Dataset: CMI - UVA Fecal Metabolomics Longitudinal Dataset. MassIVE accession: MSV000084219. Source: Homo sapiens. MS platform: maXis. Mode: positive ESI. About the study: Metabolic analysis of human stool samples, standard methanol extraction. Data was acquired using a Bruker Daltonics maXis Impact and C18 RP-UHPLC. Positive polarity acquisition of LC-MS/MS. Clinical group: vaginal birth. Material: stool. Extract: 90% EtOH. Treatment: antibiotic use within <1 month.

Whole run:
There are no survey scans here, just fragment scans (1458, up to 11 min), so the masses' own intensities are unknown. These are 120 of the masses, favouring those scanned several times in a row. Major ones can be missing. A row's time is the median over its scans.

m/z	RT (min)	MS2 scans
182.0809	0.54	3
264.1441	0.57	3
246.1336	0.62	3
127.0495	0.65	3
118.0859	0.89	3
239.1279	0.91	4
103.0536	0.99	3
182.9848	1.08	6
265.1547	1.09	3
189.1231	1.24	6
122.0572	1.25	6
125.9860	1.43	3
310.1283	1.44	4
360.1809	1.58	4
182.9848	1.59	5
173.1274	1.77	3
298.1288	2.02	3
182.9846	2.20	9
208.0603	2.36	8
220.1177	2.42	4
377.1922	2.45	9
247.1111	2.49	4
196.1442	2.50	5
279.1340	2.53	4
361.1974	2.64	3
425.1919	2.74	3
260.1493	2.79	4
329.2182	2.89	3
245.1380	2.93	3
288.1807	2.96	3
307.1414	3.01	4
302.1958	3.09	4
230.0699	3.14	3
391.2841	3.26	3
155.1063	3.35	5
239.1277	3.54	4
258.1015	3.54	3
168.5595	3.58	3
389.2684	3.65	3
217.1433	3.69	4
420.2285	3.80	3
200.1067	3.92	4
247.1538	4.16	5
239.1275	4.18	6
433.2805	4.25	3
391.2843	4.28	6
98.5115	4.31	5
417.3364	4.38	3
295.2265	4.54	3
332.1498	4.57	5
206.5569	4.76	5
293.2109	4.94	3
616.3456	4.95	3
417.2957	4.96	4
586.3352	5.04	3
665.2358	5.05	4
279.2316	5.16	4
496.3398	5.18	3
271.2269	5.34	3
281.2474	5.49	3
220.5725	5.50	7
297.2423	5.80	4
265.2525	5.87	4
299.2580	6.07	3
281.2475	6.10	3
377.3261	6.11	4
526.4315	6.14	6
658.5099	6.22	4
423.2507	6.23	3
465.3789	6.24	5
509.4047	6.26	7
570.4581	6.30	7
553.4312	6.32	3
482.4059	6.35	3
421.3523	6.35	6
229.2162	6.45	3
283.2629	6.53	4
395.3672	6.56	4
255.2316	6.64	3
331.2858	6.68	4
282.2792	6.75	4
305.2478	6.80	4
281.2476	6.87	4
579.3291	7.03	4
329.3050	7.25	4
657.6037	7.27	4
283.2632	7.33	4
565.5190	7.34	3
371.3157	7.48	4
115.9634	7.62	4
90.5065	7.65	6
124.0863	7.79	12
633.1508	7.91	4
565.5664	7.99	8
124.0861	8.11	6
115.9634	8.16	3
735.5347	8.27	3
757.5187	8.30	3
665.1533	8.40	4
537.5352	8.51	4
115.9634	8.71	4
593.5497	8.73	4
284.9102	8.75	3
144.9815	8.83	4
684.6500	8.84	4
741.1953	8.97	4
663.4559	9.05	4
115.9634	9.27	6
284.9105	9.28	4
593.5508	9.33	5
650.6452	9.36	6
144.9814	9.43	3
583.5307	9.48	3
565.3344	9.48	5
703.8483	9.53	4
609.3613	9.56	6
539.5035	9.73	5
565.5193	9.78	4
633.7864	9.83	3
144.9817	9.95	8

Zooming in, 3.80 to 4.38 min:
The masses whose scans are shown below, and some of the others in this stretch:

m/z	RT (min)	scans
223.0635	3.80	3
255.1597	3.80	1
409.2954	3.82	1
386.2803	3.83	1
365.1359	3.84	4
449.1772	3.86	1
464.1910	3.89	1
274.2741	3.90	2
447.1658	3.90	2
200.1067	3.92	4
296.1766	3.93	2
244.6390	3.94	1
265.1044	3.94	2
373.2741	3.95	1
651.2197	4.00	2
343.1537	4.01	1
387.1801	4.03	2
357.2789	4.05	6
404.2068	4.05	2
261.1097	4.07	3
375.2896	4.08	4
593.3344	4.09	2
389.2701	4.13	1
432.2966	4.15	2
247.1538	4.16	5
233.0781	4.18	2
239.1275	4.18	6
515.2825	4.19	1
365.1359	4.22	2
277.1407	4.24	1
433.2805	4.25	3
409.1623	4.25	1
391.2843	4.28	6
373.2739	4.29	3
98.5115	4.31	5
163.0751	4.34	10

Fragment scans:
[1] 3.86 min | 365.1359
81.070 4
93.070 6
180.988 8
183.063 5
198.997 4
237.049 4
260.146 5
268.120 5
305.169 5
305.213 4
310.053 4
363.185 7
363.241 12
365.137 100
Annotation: Formula: undetermined. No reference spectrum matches.

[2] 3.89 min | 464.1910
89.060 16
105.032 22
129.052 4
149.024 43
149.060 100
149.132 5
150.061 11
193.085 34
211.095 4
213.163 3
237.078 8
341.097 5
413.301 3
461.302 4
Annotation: Fragment formulas: 211.095 C11H15O4+, 193.085 C11H13O3+, 149.132 C11H17+, 149.060 C9H9O2+, 105.032 C7H5O+, 89.060 C4H9O2+. Ion formula C23H30NO9+; adduct and structure open. Class: Benzene and substituted derivatives.

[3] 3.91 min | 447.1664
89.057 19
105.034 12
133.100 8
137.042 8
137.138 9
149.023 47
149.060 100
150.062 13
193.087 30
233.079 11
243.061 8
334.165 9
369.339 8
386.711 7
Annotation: Tentative composition C23H27O9+. This scan alone may not settle the call.
Candidates for C23H26O9 [M+H]+, with the chance of each: O=C(OCCOCCOC(=O)c1ccccc1C(=O)OCCOCCO)c1ccccc1 (in silico) (0.12) | none of these (0.88)

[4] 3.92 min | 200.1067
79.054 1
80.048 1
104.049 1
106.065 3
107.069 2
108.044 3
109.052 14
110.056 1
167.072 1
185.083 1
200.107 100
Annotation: Fragment formulas: 108.044 C6H6NO+, 106.065 C7H8N+, 79.054 C6H7+. C13H14NO+; most likely C13H13NO as [M+H]+. No structure assigned.

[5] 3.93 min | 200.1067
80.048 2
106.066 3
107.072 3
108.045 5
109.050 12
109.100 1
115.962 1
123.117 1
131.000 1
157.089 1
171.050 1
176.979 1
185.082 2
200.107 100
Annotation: Ion formula C13H14NO+; adduct and structure open. This scan alone may not settle the call.

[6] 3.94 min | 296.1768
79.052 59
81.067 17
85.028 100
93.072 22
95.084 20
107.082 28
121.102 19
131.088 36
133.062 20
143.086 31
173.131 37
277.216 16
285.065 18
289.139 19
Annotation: Fragments with one fitting formula: 173.131 C13H17+. Formula: undetermined. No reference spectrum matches.

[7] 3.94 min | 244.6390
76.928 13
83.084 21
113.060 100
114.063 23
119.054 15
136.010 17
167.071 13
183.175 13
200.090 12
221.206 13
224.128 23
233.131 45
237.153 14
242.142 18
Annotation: Formula: undetermined. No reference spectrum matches.

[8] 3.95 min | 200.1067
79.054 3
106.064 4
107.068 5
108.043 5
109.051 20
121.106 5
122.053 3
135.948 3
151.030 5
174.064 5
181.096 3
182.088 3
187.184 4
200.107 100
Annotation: Assigned product ions: 108.043 C6H6NO+, 79.054 C6H7+. Tentative composition C13H14NO+.

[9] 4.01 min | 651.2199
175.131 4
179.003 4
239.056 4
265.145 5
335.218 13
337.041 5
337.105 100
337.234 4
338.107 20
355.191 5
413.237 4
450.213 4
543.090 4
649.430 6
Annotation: Tentative composition C36H36NaO10+.

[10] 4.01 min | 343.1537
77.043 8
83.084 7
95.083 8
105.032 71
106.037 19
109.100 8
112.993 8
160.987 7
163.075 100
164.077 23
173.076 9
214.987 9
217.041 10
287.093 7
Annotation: Fragment formulas: 163.075 C10H11O2+, 105.032 C7H5O+. [M+H]+ of C20H22O5; probably Di(propylene glycol) dibenzoate, CC(COCC(C)OC(=O)c1ccccc1)OC(=O)c1ccccc1 or a near isomer.
Candidates for C20H22O5 [M+H]+, with the chance of each: Di(propylene glycol) dibenzoate, CC(COCC(C)OC(=O)c1ccccc1)OC(=O)c1ccccc1 (0.41) | 2-(2-benzoyloxypropoxy)propyl benzoate, CC(COC(=O)c1ccccc1)OCC(C)OC(=O)c1ccccc1 (0.25) | 3-(3-benzoyloxypropoxy)propyl benzoate, O=C(OCCCOCCCOC(=O)c1ccccc1)c1ccccc1 (0.12) | none of these (0.22)

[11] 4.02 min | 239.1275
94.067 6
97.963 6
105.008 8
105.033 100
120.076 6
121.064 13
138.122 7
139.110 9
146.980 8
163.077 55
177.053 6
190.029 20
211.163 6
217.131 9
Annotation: C13H19O4+; most likely C13H18O4 as [M+H]+. No structure assigned. This scan alone may not settle the call.

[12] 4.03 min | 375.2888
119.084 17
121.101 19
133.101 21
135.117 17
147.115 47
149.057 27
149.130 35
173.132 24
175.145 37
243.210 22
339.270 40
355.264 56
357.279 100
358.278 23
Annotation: Ion formula C24H39O3+; adduct and structure open.

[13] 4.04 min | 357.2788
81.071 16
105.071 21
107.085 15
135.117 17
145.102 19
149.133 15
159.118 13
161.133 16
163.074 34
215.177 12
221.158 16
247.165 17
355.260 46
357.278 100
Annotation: Fragments: 161.133 C12H17+, 135.117 C10H15+, 107.085 C8H11+. Ion formula C24H37O2+; adduct and structure open.

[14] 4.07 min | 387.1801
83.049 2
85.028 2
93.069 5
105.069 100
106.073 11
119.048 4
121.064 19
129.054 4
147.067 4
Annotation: Assigned ions: 129.054 C6H9O3+, 121.064 C8H9O+, 105.069 C8H9+, 93.069 C7H9+. [M+H]+ of C22H26O6; best candidate, uncertain: Cc1ccc(C2OC3COC(c4ccc(C)cc4)OC3C(C(O)CO)O2)cc1.
Candidates for C22H26O6 [M+H]+, with the chance of each: Cc1ccc(C2OC3COC(c4ccc(C)cc4)OC3C(C(O)CO)O2)cc1 (0.51) | Cc1ccc(C2OCC(C3OC(c4ccc(C)cc4)OC3C(O)CO)O2)cc1 (0.05) | Cc1ccc(C2OCC(C(O)C(O)C3COC(c4ccc(C)cc4)O3)O2)cc1 (0.04) | none of these (0.40)

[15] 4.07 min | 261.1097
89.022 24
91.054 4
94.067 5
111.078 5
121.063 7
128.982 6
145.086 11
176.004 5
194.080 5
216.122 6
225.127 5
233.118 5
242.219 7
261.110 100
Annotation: Fragment formulas: 145.086 C7H13O3+, 121.063 C6H10NaO+, 89.022 C3H5O3+. Tentative composition C13H18NaO4+.

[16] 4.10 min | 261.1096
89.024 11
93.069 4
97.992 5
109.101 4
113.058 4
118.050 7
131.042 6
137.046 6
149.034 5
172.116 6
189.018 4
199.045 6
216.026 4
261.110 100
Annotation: Ion formula C13H18NaO4+; adduct and structure open. This ion alone may not settle the call.

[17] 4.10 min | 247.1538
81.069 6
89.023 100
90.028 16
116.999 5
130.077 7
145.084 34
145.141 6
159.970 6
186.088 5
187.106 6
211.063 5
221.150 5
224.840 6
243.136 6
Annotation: Assigned product ions: 89.023 C3H5O3+, 81.069 C6H9+. Tentative composition C12H23O5+.
Candidates for C12H22O5 [M+H]+, with the chance of each: butyl 2-(2-butoxy-2-oxoethoxy)acetate, CCCCOC(=O)COCC(=O)OCCCC (0.15) | none of these (0.85)

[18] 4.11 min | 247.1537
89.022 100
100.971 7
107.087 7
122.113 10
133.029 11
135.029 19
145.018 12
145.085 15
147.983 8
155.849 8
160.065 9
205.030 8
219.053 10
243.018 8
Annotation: Assigned ions: 145.085 C7H13O3+, 135.029 C4H7O5+, 89.022 C3H5O3+. Tentative composition C12H23O5+.
Candidates for C12H22O5 [M+H]+, with the chance of each: butyl 2-(2-butoxy-2-oxoethoxy)acetate, CCCCOC(=O)COCC(=O)OCCCC (0.05) | dibutyl (s)-malate, CCCCOC(=O)CC(O)C(=O)OCCCC (0.04) | dibutan-2-yl 2-hydroxybutanedioate, CCC(C)OC(=O)CC(O)C(=O)OC(C)CC (0.03) | none of these (0.88)

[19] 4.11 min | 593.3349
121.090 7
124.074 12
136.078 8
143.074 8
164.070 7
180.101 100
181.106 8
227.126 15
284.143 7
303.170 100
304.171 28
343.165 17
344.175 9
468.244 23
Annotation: Fragments: 344.175 C22H22N3O+, 227.126 C12H19O4+, 180.101 C10H14NO2+, 164.070 C9H10NO2+. [M+H]+ of C33H44N4O6; best candidate, uncertain: Urobilinogen, CCC1=C(C)C(Cc2[nH]c(Cc3[nH]c(CC4NC(=O)C(C)=C4CC)c(C)c3CCC(=O)O)c(CCC(=O)O)c2C)NC1=O.

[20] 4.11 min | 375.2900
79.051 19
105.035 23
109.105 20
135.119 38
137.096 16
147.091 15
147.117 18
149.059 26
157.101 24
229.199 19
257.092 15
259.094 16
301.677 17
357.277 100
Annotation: Losses from the precursor: H2O to 357.277. Assigned ions: 357.277 C24H37O2+, 157.101 C12H13+, 149.059 C9H9O2+, 147.117 C11H15+. Tentative composition C24H39O3+. Some main peaks are unassigned, so the spectrum may be mixed.

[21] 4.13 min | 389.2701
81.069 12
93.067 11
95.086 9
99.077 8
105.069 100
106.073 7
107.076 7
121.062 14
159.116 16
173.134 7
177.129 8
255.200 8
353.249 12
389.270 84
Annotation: Fragments with one fitting formula: 159.116 C12H15+, 105.069 C8H9+. Formula: undetermined. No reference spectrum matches.

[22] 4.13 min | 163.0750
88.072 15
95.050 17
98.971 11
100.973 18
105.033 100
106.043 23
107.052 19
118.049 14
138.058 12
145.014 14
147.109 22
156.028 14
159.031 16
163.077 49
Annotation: Ion formula C10H11O2+; adduct and structure open. This scan alone may not settle the call.

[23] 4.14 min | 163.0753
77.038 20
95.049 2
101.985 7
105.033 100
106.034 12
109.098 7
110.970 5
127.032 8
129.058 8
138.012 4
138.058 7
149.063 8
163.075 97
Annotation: C10H11O2+; most likely C10H10O2 as [M+H]+. No structure assigned. This scan alone may not settle the call.
Candidates for C10H10O2 [M+H]+, with the chance of each: Benzoylacetone, CC(=O)CC(=O)c1ccccc1 (0.38) | Allyl benzoate, C=CCOC(=O)c1ccccc1 (0.10) | cyclopropyl benzoate, O=C(OC1CC1)c1ccccc1 (0.07) | none of these (0.45)

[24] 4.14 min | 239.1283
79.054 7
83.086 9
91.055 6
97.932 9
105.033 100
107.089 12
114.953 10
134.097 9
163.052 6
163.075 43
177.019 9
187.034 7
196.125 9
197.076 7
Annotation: C13H19O4+; most likely C13H18O4 as [M+H]+. No structure assigned. This scan alone may not settle the call.
Candidates for C13H18O4 [M+H]+, with the chance of each: 1-(2-hydroxypropoxy)propan-2-yl benzoate, CC(O)COCC(C)OC(=O)c1ccccc1 (0.17) | 1-(1-hydroxypropan-2-yloxy)propan-2-yl benzoate, CC(CO)OCC(C)OC(=O)c1ccccc1 (0.08) | 2-(2-hydroxypropoxy)propyl benzoate, CC(O)COC(C)COC(=O)c1ccccc1 (0.08) | 3-(3-hydroxypropoxy)propyl benzoate, O=C(OCCCOCCCO)c1ccccc1 (0.05) | 2-(1-hydroxypropan-2-yloxy)propyl benzoate, CC(CO)OC(C)COC(=O)c1ccccc1 (0.04) | none of these (0.58)

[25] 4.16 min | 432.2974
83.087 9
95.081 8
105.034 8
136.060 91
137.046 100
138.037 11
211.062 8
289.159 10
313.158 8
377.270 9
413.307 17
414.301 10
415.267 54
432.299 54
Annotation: Formula: undetermined. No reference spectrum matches.

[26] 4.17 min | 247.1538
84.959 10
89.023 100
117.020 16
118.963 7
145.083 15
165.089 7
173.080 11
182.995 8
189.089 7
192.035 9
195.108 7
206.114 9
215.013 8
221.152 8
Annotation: Assigned product ions: 173.080 C8H13O4+, 89.023 C3H5O3+. Tentative composition C12H23O5+.
Candidates for C12H22O5 [M+H]+, with the chance of each: dibutyl (s)-malate, CCCCOC(=O)CC(O)C(=O)OCCCC (0.20) | butyl 2-(2-butoxy-2-oxoethoxy)acetate, CCCCOC(=O)COCC(=O)OCCCC (0.09) | dibutan-2-yl 2-hydroxybutanedioate, CCC(C)OC(=O)CC(O)C(=O)OC(C)CC (0.07) | none of these (0.64)

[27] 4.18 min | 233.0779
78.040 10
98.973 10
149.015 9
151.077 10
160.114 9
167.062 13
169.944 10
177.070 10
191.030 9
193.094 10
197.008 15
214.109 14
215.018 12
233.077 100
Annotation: Losses from the precursor: C3H6 to 191.030. Tentative composition C11H14NaO4+. This scan alone may not settle the call.

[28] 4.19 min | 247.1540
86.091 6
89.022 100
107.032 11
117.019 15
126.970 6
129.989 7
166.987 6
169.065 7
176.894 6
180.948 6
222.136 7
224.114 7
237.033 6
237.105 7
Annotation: Tentative composition C12H23O5+. This scan alone may not settle the call.
Candidates for C12H22O5 [M+H]+, with the chance of each: dibutyl (s)-malate, CCCCOC(=O)CC(O)C(=O)OCCCC (0.18) | butyl 2-(2-butoxy-2-oxoethoxy)acetate, CCCCOC(=O)COCC(=O)OCCCC (0.05) | none of these (0.77)

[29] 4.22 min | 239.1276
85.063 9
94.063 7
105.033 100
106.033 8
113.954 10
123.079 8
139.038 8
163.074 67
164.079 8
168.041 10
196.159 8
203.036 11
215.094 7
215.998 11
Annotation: Fragments: 163.074 C10H11O2+, 139.038 C7H7O3+, 123.079 C8H11O+, 105.033 C7H5O+. C13H19O4+; most likely C13H18O4 as [M+H]+. No structure assigned.

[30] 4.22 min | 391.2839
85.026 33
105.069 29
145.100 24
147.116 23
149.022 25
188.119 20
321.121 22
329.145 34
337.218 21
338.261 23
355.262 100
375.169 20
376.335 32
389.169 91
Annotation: Losses from the precursor: 2 H2O to 355.262. Fragments: 355.262 C24H35O2+, 149.022 C8H5O3+, 105.069 C8H9+. C24H39O4+; most likely C24H38O4 as [M+H]+. No structure assigned. Some main peaks are unassigned, so the spectrum may be mixed.

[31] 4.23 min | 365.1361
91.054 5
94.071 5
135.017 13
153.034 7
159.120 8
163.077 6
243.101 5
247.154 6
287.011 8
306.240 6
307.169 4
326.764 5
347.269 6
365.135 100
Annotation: Tentative composition C20H22NaO5+. This scan alone may not settle the call.

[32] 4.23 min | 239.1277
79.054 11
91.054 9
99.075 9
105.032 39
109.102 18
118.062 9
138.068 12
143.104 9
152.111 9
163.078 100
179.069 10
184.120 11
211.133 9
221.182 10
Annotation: Fragments: 179.069 C10H11O3+, 105.032 C7H5O+, 91.054 C7H7+, 79.054 C6H7+. C13H19O4+; most likely C13H18O4 as [M+H]+. No structure assigned. Some main peaks are unassigned, so the spectrum may be mixed.

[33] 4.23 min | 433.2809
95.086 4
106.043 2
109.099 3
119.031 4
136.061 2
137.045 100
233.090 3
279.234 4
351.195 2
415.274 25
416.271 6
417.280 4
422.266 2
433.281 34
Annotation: Fragments with one fitting formula: 137.045 C5H5N4O+. Candidate ion formulas, none certain: C23H37N4O4+ 0.24. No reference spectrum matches.

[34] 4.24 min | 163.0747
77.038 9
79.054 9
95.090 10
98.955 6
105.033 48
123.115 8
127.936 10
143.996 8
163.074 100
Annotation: Ion formula C10H11O2+; adduct and structure open. This scan alone may not settle the call.
Candidates, with the chance of each: Allyl benzoate, C=CCOC(=O)c1ccccc1 as [M+H]+ (0.26) | Benzoylacetone, CC(=O)CC(=O)c1ccccc1 as [M+H]+ (0.06) | cyclopropyl benzoate, O=C(OC1CC1)c1ccccc1 as [M+H]+ (0.03) | 3-hydroxypropyl benzoate, O=C(OCCCO)c1ccccc1 as [M+H-H2O]+ (0.03) | 2-hydroxypropyl benzoate, CC(O)COC(=O)c1ccccc1 as [M+H-H2O]+ (0.03) | none of these (0.59)

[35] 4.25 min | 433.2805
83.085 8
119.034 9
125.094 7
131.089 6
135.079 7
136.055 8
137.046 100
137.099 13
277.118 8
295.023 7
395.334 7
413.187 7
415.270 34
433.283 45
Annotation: Fragments with one fitting formula: 135.079 C9H11O+, 119.034 C5H3N4+, 83.085 C6H11+. Formula: undetermined. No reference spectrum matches.

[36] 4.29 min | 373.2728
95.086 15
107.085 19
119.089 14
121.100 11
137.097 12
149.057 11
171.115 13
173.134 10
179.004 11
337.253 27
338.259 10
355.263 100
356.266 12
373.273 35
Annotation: Comes out with scan 30, and the two masses fit one molecule, C24H38O4, as [M+H]+ there and [M+H-H2O]+ here. That would make the ion C24H37O3+.

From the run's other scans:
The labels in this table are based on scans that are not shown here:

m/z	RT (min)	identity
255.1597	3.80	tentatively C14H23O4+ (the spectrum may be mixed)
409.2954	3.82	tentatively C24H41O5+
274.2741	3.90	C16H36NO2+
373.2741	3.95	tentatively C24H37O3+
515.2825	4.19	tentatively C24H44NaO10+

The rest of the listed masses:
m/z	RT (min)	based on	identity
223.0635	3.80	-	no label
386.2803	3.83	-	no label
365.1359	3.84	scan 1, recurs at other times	no label (perhaps background, or a peak's tail)
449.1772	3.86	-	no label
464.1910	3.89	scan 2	C23H30NO9+
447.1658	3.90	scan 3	tentatively C23H27O9+
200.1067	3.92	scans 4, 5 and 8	probably C13H13NO [M+H]+
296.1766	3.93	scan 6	no label
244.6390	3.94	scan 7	no label
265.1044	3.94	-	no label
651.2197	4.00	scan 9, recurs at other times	tentatively C36H36NaO10+ (perhaps background, or a peak's tail)
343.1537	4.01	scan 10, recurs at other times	likely Di(propylene glycol) dibenzoate or an isomer, C20H22O5 [M+H]+, usually a lab contaminant (perhaps background, or a peak's tail)
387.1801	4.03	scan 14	tentatively Cc1ccc(C2OC3COC(c4ccc(C)cc4)OC3C(C(O)CO)O2)cc1, C22H26O6 [M+H]+
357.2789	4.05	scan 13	probably C24H37O2+
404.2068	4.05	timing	probably [M+NH4]+ of the molecule that gives 387.1801 (C22H26O6)
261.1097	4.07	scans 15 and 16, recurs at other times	tentatively C13H18NaO4+ (perhaps background, or a peak's tail)
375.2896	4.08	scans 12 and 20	probably C24H39O3+
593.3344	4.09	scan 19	tentatively Urobilinogen, C33H44N4O6 [M+H]+
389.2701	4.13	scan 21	no label
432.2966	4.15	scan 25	no label
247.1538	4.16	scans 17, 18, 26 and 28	tentatively C12H23O5+
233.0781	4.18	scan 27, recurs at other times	tentatively C11H14NaO4+ (perhaps background, or a peak's tail)
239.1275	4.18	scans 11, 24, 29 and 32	probably C13H18O4 [M+H]+
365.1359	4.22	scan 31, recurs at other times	tentatively C20H22NaO5+ (perhaps background, or a peak's tail)
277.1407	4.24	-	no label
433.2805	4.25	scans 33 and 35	no label
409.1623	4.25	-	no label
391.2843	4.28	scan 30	probably C24H38O4 [M+H]+ (the spectrum may be mixed)
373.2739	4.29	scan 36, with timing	probably [M+H-H2O]+ of the molecule that gives 391.2843 (C24H38O4)
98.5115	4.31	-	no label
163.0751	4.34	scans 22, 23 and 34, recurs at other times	probably C10H10O2 [M+H]+ (perhaps background, or a peak's tail)

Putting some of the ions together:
- At 4.03 min, 2 masses probably come from one molecule, tentatively Cc1ccc(C2OC3COC(c4ccc(C)cc4)OC3C(C(O)CO)O2)cc1 (C22H26O6): 387.1801 [M+H]+ and 404.2068 [M+NH4]+.
- At 4.28 min, 2 masses probably come from one molecule, C24H38O4: 391.2843 [M+H]+ and 373.2739 [M+H-H2O]+.